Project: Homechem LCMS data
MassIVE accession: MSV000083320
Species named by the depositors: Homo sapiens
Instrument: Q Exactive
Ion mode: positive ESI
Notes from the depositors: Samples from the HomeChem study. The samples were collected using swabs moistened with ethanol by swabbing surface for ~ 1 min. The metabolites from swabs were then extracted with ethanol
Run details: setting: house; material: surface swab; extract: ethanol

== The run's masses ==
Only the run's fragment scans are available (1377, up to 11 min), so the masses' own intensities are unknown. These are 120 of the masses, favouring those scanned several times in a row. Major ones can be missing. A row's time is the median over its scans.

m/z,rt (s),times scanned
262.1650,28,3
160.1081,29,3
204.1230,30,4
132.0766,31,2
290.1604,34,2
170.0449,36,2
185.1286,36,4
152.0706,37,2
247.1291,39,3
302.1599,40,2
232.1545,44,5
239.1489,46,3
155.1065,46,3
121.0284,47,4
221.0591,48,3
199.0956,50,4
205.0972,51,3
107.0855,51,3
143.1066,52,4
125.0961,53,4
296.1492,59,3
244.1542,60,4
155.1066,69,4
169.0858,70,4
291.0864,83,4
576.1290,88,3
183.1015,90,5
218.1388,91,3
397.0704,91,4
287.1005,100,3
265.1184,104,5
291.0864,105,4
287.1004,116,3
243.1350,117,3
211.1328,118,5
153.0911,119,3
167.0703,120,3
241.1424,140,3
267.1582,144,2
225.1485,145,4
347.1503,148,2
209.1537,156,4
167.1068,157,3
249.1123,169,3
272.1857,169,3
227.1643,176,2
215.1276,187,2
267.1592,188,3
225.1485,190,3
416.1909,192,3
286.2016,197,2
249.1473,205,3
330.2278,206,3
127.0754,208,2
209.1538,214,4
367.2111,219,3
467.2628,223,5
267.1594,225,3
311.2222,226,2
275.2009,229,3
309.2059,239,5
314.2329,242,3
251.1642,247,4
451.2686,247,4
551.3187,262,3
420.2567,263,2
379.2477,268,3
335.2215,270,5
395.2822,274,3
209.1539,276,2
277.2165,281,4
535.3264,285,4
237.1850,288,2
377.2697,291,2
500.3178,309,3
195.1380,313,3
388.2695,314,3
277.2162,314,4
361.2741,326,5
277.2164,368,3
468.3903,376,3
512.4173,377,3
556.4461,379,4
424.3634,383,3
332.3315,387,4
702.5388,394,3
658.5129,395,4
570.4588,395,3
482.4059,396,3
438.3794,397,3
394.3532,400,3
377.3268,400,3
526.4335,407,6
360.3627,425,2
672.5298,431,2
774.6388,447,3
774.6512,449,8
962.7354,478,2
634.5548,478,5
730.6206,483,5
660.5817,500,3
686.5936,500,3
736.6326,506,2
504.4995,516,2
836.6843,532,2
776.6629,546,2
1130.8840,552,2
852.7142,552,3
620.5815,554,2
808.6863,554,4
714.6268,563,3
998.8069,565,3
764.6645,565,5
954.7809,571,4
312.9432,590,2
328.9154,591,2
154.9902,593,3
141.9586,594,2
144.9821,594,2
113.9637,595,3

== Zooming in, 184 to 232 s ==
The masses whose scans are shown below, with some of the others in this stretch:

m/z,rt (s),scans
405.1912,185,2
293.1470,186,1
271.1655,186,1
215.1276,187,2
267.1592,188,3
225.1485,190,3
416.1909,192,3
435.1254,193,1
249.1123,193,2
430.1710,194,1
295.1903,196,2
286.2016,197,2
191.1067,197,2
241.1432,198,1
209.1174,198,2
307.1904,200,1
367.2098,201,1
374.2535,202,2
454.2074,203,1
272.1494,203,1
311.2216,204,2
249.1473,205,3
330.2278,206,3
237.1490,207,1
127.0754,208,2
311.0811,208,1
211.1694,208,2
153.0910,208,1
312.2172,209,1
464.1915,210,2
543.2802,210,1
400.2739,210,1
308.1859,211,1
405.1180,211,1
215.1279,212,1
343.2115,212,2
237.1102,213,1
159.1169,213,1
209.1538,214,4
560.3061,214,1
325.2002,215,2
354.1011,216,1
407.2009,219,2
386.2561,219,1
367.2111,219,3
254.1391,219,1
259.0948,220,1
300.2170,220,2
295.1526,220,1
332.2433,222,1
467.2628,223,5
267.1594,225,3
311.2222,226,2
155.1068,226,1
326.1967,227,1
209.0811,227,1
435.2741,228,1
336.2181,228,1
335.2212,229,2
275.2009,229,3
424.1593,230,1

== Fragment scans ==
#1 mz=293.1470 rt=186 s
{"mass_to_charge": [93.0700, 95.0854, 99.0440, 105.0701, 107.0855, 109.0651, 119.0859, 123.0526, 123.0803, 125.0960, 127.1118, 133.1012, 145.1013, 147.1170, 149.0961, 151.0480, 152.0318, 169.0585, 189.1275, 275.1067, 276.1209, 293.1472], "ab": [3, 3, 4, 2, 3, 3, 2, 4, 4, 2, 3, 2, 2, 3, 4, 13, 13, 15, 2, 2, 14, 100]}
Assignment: Likely formula C13H22N2O4 ([M+Na]+, ion C13H22N2NaO4+). Estimated probability 0.87. Likely class: Carboxylic acids and derivatives. Another ion of the same compound would help confirm this.
Fragment ions: 93.0700 C7H9+ | 95.0854 C7H11+ (loss of C6H11N2NaO4) | 99.0440 C5H7O2+ (loss of C8H15N2NaO2) | 105.0701 C8H9+ (loss of C5H13N2NaO4) | 107.0855 C8H11+ (loss of C5H11N2NaO4) | 109.0651 C7H9O+ (loss of C6H13N2NaO3) | 119.0859 C9H11+ (loss of C4H11N2NaO4) | 123.0526 C4H8N2NaO+ (loss of C9H14O3) | 123.0803 C8H11O+ (loss of C5H11N2NaO3) | 125.0960 C8H13O+ (loss of C5H9N2NaO3) | 127.1118 C8H15O+ (loss of C5H7N2NaO3) | 133.1012 C10H13+ (loss of C3H9N2NaO4) | 145.1013 C11H13+ | 147.1170 C11H15+ (loss of C2H7N2NaO4) | 149.0961 C10H13O+ (loss of C3H9N2NaO3) | 151.0480 C5H8N2NaO2+ (loss of C8H14O2) | 152.0318 C5H7NNaO3+ (loss of C8H15NO) | 169.0585 C5H10N2NaO3+ (loss of C8H12O) | 276.1209 C13H19NNaO4+ (loss of NH3) | 293.1472 precursor

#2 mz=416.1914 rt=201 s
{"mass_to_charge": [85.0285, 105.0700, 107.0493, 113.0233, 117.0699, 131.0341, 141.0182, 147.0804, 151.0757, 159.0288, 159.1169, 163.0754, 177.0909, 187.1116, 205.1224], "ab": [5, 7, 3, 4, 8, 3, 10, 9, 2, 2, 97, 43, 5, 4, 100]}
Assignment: Likely formula C19H26O9 ([M+NH4]+, ion C19H30NO9+). Estimated probability 1.00.
Fragment ions: 85.0285 C4H5O2+ | 105.0700 C8H9+ | 113.0233 C5H5O3+ | 117.0699 C9H9+ | 141.0182 C6H5O4+ | 147.0804 C10H11O+ | 159.1169 C12H15+ | 163.0754 C10H11O2+ | 177.0909 C11H13O2+ | 205.1224 C13H17O2+

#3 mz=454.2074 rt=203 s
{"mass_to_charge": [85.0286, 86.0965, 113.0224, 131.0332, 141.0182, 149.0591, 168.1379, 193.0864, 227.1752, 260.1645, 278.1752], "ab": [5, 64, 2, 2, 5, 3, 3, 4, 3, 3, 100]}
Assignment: Likely formula C22H31NO9 ([M+H]+, ion C22H32NO9+). Estimated probability 0.97.
Fragment ions: 85.0286 C4H5O2+ | 86.0965 C5H12N+ | 141.0182 C6H5O4+ | 278.1752 C16H24NO3+ (loss of C6H8O6)
Ranked candidates for C22H31NO9 [M+H]+: O=C(O)C1OC(Oc2cc(CCCCC(=O)N3CCCCC3)ccc2O)C(O)C(O)C1O (in silico): 0.12 | O=C(O)C1OC(Oc2ccc(CCCCC(=O)N3CCCCC3)cc2O)C(O)C(O)C1O (in silico): 0.10 | other: 0.78

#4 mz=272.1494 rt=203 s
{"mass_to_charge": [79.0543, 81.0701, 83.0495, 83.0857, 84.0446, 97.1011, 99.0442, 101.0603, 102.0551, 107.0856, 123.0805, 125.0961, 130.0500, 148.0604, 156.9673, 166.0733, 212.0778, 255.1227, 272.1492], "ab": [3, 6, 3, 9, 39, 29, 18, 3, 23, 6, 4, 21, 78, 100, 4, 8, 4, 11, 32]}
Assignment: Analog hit: 3-hydroxylauroyl glutamic acid | CCCCCCCCCC(O)CC(=O)NC(CCC(=O)O)C(=O)O | [M+H-H2O]+ | delta -56.0626 | -C4H8. That gives C13H22NO5+. The scaffold is a hypothesis.
Fragment ions: 79.0543 C6H7+ (loss of C7H15NO5) | 81.0701 C6H9+ (loss of C7H13NO5) | 83.0857 C6H11+ (loss of C7H11NO5) | 84.0446 C4H6NO+ (loss of C9H16O4) | 97.1011 C7H13+ (loss of C6H9NO5) | 102.0551 C4H8NO2+ (loss of C9H14O3) | 107.0856 C8H11+ (loss of C5H11NO5) | 125.0961 C8H13O+ (loss of C5H9NO4) | 130.0500 C5H8NO3+ (loss of C8H14O2) | 148.0604 C5H10NO4+ (loss of C8H12O) | 272.1492 precursor

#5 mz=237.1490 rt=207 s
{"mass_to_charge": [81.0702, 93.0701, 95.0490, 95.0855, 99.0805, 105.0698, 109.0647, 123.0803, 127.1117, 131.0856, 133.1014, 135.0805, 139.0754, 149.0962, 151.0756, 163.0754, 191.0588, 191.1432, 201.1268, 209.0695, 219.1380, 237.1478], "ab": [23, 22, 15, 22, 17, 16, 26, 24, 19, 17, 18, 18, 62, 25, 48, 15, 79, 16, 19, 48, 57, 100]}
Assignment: Likely formula C14H20O3 ([M+H]+, ion C14H21O3+). Estimated probability 0.76.
Fragment ions: 81.0702 C6H9+ (loss of C8H12O3) | 93.0701 C7H9+ (loss of C7H12O3) | 95.0490 C6H7O+ (loss of C8H14O2) | 95.0855 C7H11+ (loss of C7H10O3) | 99.0805 C6H11O+ (loss of C8H10O2) | 105.0698 C8H9+ (loss of C6H12O3) | 109.0647 C7H9O+ (loss of C7H12O2) | 123.0803 C8H11O+ (loss of C6H10O2) | 127.1117 C8H15O+ (loss of C6H6O2) | 131.0856 C10H11+ (loss of C4H10O3) | 133.1014 C10H13+ (loss of C4H8O3) | 135.0805 C9H11O+ (loss of C5H10O2) | 139.0754 C8H11O2+ (loss of C6H10O) | 149.0962 C10H13O+ (loss of C4H8O2) | 151.0756 C9H11O2+ (loss of C5H10O) | 163.0754 C10H11O2+ (loss of C4H10O) | 191.1432 C13H19O+ (loss of CH2O2) | 201.1268 C14H17O+ (loss of 2 H2O) | 219.1380 C14H19O2+ (loss of H2O) | 237.1478 precursor
Ranked candidates for C14H20O3 [M+H]+: CC(=O)C=C(C)C12OOC(C=C1C)CC2(C)C: 0.10 | other: 0.90

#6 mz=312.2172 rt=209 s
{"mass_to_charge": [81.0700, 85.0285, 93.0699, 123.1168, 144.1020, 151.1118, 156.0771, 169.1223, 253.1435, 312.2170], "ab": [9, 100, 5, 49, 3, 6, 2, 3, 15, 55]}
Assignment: Level 3: CAR 10:2 | C17H29NO4 | [M+H]+.
Fragment ions: 81.0700 C6H9+ | 85.0285 C4H5O2+ | 93.0699 C7H9+ | 123.1168 C9H15+ (loss of C8H15NO4) | 151.1118 C10H15O+ (loss of C7H15NO3) | 253.1435 C14H21O4+ (loss of C3H9N) | 312.2170 precursor

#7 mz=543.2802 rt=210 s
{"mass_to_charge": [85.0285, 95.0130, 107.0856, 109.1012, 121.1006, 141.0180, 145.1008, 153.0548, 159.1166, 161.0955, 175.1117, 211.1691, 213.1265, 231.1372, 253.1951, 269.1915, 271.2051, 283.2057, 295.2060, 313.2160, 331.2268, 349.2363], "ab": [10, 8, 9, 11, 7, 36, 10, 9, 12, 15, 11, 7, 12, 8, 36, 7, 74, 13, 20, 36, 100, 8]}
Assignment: Likely formula C27H42O11 ([M+H]+, ion C27H43O11+). Estimated probability 0.90.
Fragment ions: 85.0285 C4H5O2+ | 95.0130 C5H3O2+ | 107.0856 C8H11+ | 109.1012 C8H13+ | 121.1006 C9H13+ | 141.0180 C6H5O4+ | 145.1008 C11H13+ | 153.0548 C8H9O3+ | 159.1166 C12H15+ | 161.0955 C11H13O+ | 175.1117 C12H15O+ | 211.1691 C13H23O2+ | 213.1265 C15H17O+ | 231.1372 C15H19O2+ | 253.1951 C19H25+ | 271.2051 C19H27O+ | 283.2057 C20H27O+ | 295.2060 C21H27O+ | 313.2160 C21H29O2+ | 331.2268 C21H31O3+ | 349.2363 C21H33O4+ (loss of C6H10O7)
Ranked candidates for C27H42O11 [M+H]+: CC12CCC(OC3OC(C(=O)O)C(O)C(O)C3O)CC1CCC1C2C(=O)CC2(C)C1CCC2(O)C(O)CO: 0.16 | Cortolone-3-glucuronide, CC12CC(OC3OC(C(=O)O)C(O)C(O)C3O)CCC1CCC1C2C(=O)CC2(C)C1CCC2(O)C(O)CO: 0.07 | CC12CCC(O)CC1CCC1C2C(O)CC2(C)C1CCC2(O)C(=O)COC1OC(C(=O)O)C(O)C(O)C1O: 0.04 | other: 0.73

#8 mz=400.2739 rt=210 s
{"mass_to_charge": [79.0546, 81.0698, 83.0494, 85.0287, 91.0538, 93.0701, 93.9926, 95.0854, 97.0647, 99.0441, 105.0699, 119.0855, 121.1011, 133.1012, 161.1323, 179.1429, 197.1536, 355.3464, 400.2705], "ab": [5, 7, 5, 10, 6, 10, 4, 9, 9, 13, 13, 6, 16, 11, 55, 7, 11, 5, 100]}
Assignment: Low-mass fragments fit 161.1323 C12H17+, 133.1012 C10H13+, 121.1011 C9H13+, 119.0855 C9H11+, 105.0699 C8H9+, 99.0441 C5H7O2+, 97.0647 C6H9O+, 95.0854 C7H11+, 93.0701 C7H9+, 91.0538 C7H7+, 85.0287 C4H5O2+, 83.0494 C5H7O+, 81.0698 C6H9+, 79.0546 C6H7+.

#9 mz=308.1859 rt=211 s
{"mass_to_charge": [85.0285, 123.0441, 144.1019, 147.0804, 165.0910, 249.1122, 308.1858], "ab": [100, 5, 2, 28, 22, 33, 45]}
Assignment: Ion formula C17H26NO4+; adduct and structure open. Estimated probability 1.00.
Fragment ions: 85.0285 C4H5O2+ | 123.0441 C7H7O2+ (loss of C10H19NO2) | 147.0804 C10H11O+ (loss of C7H15NO3) | 165.0910 C10H13O2+ (loss of C7H13NO2) | 249.1122 C14H17O4+ (loss of C3H9N) | 308.1858 precursor

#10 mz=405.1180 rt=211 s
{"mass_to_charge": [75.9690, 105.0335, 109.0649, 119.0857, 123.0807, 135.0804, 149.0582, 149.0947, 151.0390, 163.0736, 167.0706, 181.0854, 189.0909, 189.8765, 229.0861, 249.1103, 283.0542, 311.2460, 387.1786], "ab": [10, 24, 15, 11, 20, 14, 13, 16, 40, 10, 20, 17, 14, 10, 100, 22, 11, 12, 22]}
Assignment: Likely formula C20H20O9 ([M+H]+, ion C20H21O9+). Estimated probability 0.81.
Fragment ions: 105.0335 C7H5O+ | 109.0649 C7H9O+ | 119.0857 C9H11+ | 123.0807 C8H11O+ | 135.0804 C9H11O+ | 151.0390 C8H7O3+ | 167.0706 C9H11O3+ | 181.0854 C10H13O3+ | 189.0909 C12H13O2+ | 229.0861 C14H13O3+ (loss of C6H8O6)
Ranked candidates for C20H20O9 [M+H]+: Resveratrol-3-O-glucuronide, O=C(O)C1OC(Oc2cc(O)cc(C=Cc3ccc(O)cc3)c2)C(O)C(O)C1O: 0.17 | Resveratrol 4'-O-glucuronide, O=C(O)C1OC(Oc2ccc(C=Cc3cc(O)cc(O)c3)cc2)C(O)C(O)C1O: 0.08 | other: 0.75

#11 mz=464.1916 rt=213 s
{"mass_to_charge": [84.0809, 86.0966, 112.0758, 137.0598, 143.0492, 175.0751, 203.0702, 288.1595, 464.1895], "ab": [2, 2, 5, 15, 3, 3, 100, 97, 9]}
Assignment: Ion formula C23H30NO9+; adduct and structure open. Estimated probability 1.00.
Fragment ions: 112.0758 C6H10NO+ | 137.0598 C8H9O2+ | 203.0702 C12H11O3+ | 288.1595 C17H22NO3+ (loss of C6H8O6) | 464.1895 precursor

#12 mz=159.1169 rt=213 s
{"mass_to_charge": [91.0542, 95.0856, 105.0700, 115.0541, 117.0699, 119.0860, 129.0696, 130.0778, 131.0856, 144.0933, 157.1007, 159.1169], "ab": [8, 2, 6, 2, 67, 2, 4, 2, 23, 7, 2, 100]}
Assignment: Ion formula C12H15+; adduct and structure open. Possibly formed in the source. Estimated probability 1.00.
Fragment ions: 91.0542 C7H7+ (loss of C5H8) | 105.0700 C8H9+ (loss of C4H6) | 117.0699 C9H9+ (loss of C3H6) | 129.0696 C10H9+ (loss of C2H6) | 131.0856 C10H11+ (loss of C2H4) | 144.0933 C11H12+• | 159.1169 precursor

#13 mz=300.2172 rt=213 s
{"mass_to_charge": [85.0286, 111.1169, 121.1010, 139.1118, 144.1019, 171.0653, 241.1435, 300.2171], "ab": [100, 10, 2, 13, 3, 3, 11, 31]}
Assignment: acylcarnitine; CAR 9:1; C16H29NO4; [M+H]+.
Fragment ions: 85.0286 C4H5O2+ | 111.1169 C8H15+ (loss of C8H15NO4) | 139.1118 C9H15O+ (loss of C7H15NO3) | 241.1435 C13H21O4+ (loss of C3H9N) | 300.2171 precursor

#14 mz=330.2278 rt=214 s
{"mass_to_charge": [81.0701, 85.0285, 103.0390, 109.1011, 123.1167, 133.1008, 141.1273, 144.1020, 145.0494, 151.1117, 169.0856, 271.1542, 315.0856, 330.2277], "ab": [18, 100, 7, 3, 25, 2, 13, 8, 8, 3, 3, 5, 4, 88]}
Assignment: Lipid: CAR 10:1;O (C17H31NO5, [M+H]+).
Fragment ions: 81.0701 C6H9+ | 85.0285 C4H5O2+ | 103.0390 C4H7O3+ | 123.1167 C9H15+ | 141.1273 C9H17O+ (loss of C8H15NO4) | 144.1020 C7H14NO2+ (loss of C10H18O3) | 145.0494 C6H9O4+ (loss of C11H23NO) | 271.1542 C14H23O5+ (loss of C3H9N) | 330.2277 precursor

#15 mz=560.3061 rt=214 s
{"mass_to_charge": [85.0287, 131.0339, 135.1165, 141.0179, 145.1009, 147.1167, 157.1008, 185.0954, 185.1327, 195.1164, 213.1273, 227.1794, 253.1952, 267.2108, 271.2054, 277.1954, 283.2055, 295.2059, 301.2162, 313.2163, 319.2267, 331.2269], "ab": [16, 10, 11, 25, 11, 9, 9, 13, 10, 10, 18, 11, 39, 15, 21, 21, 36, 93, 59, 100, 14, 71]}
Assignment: Elutes with scan 7, and the two masses fit one molecule, C27H42O11, as [M+H]+ there and [M+NH4]+ here. That would make the ion C27H46NO11+.
Fragment ions: 85.0287 C4H5O2+ | 131.0339 C5H7O4+ | 135.1165 C10H15+ | 141.0179 C6H5O4+ | 145.1009 C11H13+ | 147.1167 C11H15+ | 157.1008 C12H13+ | 185.0954 C13H13O+ | 185.1327 C14H17+ | 195.1164 C15H15+ | 213.1273 C15H17O+ | 227.1794 C17H23+ | 253.1952 C19H25+ | 267.2108 C20H27+ | 271.2054 C19H27O+ | 277.1954 C21H25+ | 283.2055 C20H27O+ | 295.2059 C21H27O+ | 301.2162 C20H29O2+ | 319.2267 C20H31O3+ | 331.2269 C21H31O3+
Ranked candidates for C27H42O11 [M+NH4]+: CC12CCC(OC3OC(C(=O)O)C(O)C(O)C3O)CC1CCC1C2C(O)CC2(C)C1CCC2(O)C(=O)CO: 0.12 | Cortolone-3-glucuronide, CC12CC(OC3OC(C(=O)O)C(O)C(O)C3O)CCC1CCC1C2C(=O)CC2(C)C1CCC2(O)C(O)CO: 0.09 | other: 0.79

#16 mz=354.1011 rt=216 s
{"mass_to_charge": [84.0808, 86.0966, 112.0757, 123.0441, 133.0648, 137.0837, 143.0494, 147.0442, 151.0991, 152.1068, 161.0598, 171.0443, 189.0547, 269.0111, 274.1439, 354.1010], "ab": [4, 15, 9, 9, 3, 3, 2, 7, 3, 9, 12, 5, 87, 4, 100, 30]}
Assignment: Likely formula C16H19NO6S ([M+H]+, ion C16H20NO6S+). Estimated probability 0.98.
Fragment ions: 84.0808 C5H10N+ | 86.0966 C5H12N+ | 112.0757 C6H10NO+ | 123.0441 C7H7O2+ | 147.0442 C9H7O2+ | 152.1068 C9H14NO+ | 161.0598 C10H9O2+ (loss of C6H11NO4S) | 171.0443 C11H7O2+ (loss of C5H13NO4S) | 189.0547 C11H9O3+ (loss of C5H11NO3S) | 274.1439 C16H20NO3+ (loss of SO3) | 354.1010 precursor
Ranked candidates for C16H19NO6S [M+H]+: O=C(C=CC=Cc1ccc(O)c(OS(=O)(=O)O)c1)N1CCCCC1 (in silico): 0.08 | O=C(C=CC=Cc1ccc(OS(=O)(=O)O)c(O)c1)N1CCCCC1 (in silico): 0.07 | other: 0.85

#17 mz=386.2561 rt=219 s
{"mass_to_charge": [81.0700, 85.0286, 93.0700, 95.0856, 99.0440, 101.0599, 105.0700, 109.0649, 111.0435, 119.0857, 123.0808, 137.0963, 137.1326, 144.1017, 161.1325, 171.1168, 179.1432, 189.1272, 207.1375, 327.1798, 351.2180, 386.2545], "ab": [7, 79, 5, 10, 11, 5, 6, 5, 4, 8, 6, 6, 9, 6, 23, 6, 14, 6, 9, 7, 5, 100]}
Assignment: Ion formula C20H36NO6+; adduct and structure open. Estimated probability 1.00.
Fragment ions: 81.0700 C6H9+ | 85.0286 C4H5O2+ | 93.0700 C7H9+ | 95.0856 C7H11+ | 99.0440 C5H7O2+ | 101.0599 C5H9O2+ | 105.0700 C8H9+ | 109.0649 C7H9O+ | 111.0435 C6H7O2+ | 119.0857 C9H11+ | 123.0808 C8H11O+ | 137.0963 C9H13O+ | 137.1326 C10H17+ | 144.1017 C7H14NO2+ | 161.1325 C12H17+ | 171.1168 C13H15+ | 179.1432 C12H19O+ | 189.1272 C13H17O+ | 207.1375 C13H19O2+ (loss of C7H17NO4) | 327.1798 C17H27O6+ (loss of C3H9N) | 351.2180 C20H31O5+ (loss of H2O + NH3) | 386.2545 precursor

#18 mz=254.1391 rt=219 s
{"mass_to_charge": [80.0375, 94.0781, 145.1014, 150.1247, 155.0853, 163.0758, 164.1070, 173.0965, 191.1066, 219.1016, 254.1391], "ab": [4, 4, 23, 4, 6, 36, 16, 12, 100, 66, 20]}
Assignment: Ibuprofen carboxy acid, CC(Cc1ccc(C(C)C(=O)O)cc1)C(=O)O; C13H16O4, [M+NH4]+. No standard was run. Estimated probability 0.90.
Fragment ions: 145.1014 C11H13+ (loss of C2H7NO4) | 155.0853 C12H11+ | 163.0758 C10H11O2+ (loss of C3H9NO2) | 164.1070 C10H14NO+ (loss of C3H6O3) | 173.0965 C12H13O+ | 191.1066 C12H15O2+ (loss of CH5NO2) | 219.1016 C13H15O3+ (loss of H2O + NH3) | 254.1391 precursor
Ranked candidates for C13H16O4 [M+NH4]+: Ibuprofen carboxy acid, CC(Cc1ccc(C(C)C(=O)O)cc1)C(=O)O: 0.90 | other: 0.10

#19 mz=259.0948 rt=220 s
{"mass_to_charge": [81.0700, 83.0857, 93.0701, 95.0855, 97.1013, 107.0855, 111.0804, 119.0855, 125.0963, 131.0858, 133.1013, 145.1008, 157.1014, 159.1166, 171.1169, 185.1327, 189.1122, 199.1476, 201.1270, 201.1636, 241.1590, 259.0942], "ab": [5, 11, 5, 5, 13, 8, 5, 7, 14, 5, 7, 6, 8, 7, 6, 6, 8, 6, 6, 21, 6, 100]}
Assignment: Appears at about the same time as scan 18, and together they fit one molecule, C13H16O4, as [M+NH4]+ there and [M+Na]+ here. Without that clue: Low-mass fragments fit 171.1169 C13H15+, 159.1166 C12H15+, 157.1014 C12H13+, 145.1008 C11H13+, 133.1013 C10H13+, 131.0858 C10H11+, 125.0963 C8H13O+, 119.0855 C9H11+, 111.0804 C7H11O+, 107.0855 C8H11+, 97.1013 C7H13+, 95.0855 C7H11+, 93.0701 C7H9+, 83.0857 C6H11+, 81.0700 C6H9+.

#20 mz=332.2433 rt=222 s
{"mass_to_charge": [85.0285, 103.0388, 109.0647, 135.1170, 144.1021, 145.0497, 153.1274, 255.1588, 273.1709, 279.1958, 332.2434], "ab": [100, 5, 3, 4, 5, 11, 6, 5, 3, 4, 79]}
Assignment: Fragments are those of a acylcarnitine. Mass fits CAR 10:0;O, C17H33NO5, as [M+H]+. The places of the oxygens and of any double bond are not determined.
Fragment ions: 85.0285 C4H5O2+ | 103.0388 C4H7O3+ | 135.1170 C10H15+ | 144.1021 C7H14NO2+ (loss of C10H20O3) | 145.0497 C6H9O4+ (loss of C11H25NO) | 153.1274 C10H17O+ (loss of C7H17NO4) | 255.1588 C14H23O4+ | 332.2434 precursor

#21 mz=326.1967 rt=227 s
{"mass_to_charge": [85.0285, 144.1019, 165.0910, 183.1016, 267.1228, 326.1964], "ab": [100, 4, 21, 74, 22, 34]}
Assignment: CAR 10:3;O, C17H27NO5, [M+H]+; acylcarnitine by its class-specific fragments.
Fragment ions: 85.0285 C4H5O2+ | 165.0910 C10H13O2+ (loss of C7H15NO3) | 183.1016 C10H15O3+ (loss of C7H13NO2) | 267.1228 C14H19O5+ (loss of C3H9N) | 326.1964 precursor

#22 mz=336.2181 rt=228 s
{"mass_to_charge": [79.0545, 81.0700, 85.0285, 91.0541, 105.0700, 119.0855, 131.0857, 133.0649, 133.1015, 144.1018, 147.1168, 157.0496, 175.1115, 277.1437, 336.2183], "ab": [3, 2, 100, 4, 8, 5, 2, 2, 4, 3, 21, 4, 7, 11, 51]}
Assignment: Ion formula C19H30NO4+; adduct and structure open. Estimated probability 1.00.
Fragment ions: 85.0285 C4H5O2+ | 105.0700 C8H9+ | 119.0855 C9H11+ | 133.1015 C10H13+ | 147.1168 C11H15+ (loss of C8H15NO4) | 157.0496 C7H9O4+ (loss of C12H21N) | 175.1115 C12H15O+ (loss of C7H15NO3) | 277.1437 C16H21O4+ (loss of C3H9N) | 336.2183 precursor

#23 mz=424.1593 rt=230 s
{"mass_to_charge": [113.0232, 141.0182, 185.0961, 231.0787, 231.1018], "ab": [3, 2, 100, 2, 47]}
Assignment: Tentatively Naproxen Glucuronide, COc1ccc2cc(C(C)C(=O)OC3OC(C(=O)O)C(O)C(O)C3O)ccc2c1 or a related isomer (C20H22O9, [M+NH4]+). Estimated probability 0.67.
Fragment ions: 185.0961 C13H13O+ | 231.1018 C14H15O3+ (loss of C6H11NO6)

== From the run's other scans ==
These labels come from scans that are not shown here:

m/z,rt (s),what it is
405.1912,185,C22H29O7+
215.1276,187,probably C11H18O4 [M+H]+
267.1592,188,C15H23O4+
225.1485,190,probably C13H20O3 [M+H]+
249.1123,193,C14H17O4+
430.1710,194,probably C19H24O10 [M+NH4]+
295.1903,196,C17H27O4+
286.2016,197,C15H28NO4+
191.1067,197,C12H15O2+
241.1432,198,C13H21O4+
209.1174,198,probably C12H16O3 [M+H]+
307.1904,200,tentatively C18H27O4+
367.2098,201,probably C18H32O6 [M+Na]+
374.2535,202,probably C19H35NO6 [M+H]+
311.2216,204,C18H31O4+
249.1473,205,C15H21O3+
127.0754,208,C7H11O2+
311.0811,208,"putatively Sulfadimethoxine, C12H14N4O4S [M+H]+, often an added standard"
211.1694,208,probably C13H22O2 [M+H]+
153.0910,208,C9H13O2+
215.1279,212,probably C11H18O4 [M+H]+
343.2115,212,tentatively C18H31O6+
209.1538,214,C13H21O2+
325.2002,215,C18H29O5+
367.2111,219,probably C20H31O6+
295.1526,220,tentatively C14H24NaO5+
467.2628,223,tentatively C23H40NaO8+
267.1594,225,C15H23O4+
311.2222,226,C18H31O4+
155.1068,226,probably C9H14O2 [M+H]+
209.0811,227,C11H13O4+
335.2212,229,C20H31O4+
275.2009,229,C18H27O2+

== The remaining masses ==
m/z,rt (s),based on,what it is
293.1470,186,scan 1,probably C13H22N2O4 [M+Na]+
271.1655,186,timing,probably [M+H]+ of the molecule that gives 293.1470 (C13H22N2O4)
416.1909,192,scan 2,probably C19H26O9 [M+NH4]+
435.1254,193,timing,probably [M+Na]+ of the molecule that gives 430.1710 (C19H24O10)
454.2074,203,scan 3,probably C22H31NO9 [M+H]+
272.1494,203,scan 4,C13H22NO5+
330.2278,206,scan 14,"CAR 10:1;O, C17H31NO5 [M+H]+"
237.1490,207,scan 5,probably C14H20O3 [M+H]+
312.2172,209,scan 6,"CAR 10:2, C17H29NO4 [M+H]+"
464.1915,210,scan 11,C23H30NO9+
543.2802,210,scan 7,probably C27H42O11 [M+H]+
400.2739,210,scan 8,no label
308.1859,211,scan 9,C17H26NO4+
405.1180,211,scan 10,probably C20H20O9 [M+H]+
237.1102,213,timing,probably [M+Na]+ of the molecule that gives 215.1279 (C11H18O4)
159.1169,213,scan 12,C12H15+
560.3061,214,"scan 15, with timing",probably [M+NH4]+ of the molecule that gives 543.2802 (C27H42O11)
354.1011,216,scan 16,probably C16H19NO6S [M+H]+
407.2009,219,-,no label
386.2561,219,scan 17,C20H36NO6+
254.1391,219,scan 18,"Ibuprofen carboxy acid, C13H16O4 [M+NH4]+"
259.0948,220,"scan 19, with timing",probably [M+Na]+ of the molecule that gives 254.1391 (Ibuprofen carboxy acid)
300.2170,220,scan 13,"CAR 9:1, C16H29NO4 [M+H]+"
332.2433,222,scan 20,"CAR 10:0;O, C17H33NO5 [M+H]+"
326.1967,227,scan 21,"CAR 10:3;O, C17H27NO5 [M+H]+"
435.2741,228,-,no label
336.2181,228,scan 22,C19H30NO4+
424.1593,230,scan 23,"tentatively Naproxen Glucuronide or an isomer, C20H22O9 [M+NH4]+"

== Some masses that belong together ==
- At 186 s, 2 masses probably come from one molecule, C13H22N2O4: 293.1470 [M+Na]+ and 271.1655 [M+H]+.
- At 194 s, 2 masses probably come from one molecule, C19H24O10: 430.1710 [M+NH4]+ and 435.1254 [M+Na]+.
- At 210 s, 2 masses probably come from one molecule, C27H42O11: 543.2802 [M+H]+ and 560.3061 [M+NH4]+.
- At 212 s, 2 masses probably come from one molecule, C11H18O4: 215.1279 [M+H]+ and 237.1102 [M+Na]+.
- At 219 s, 2 masses probably come from one molecule, Ibuprofen carboxy acid (C13H16O4): 254.1391 [M+NH4]+ and 259.0948 [M+Na]+.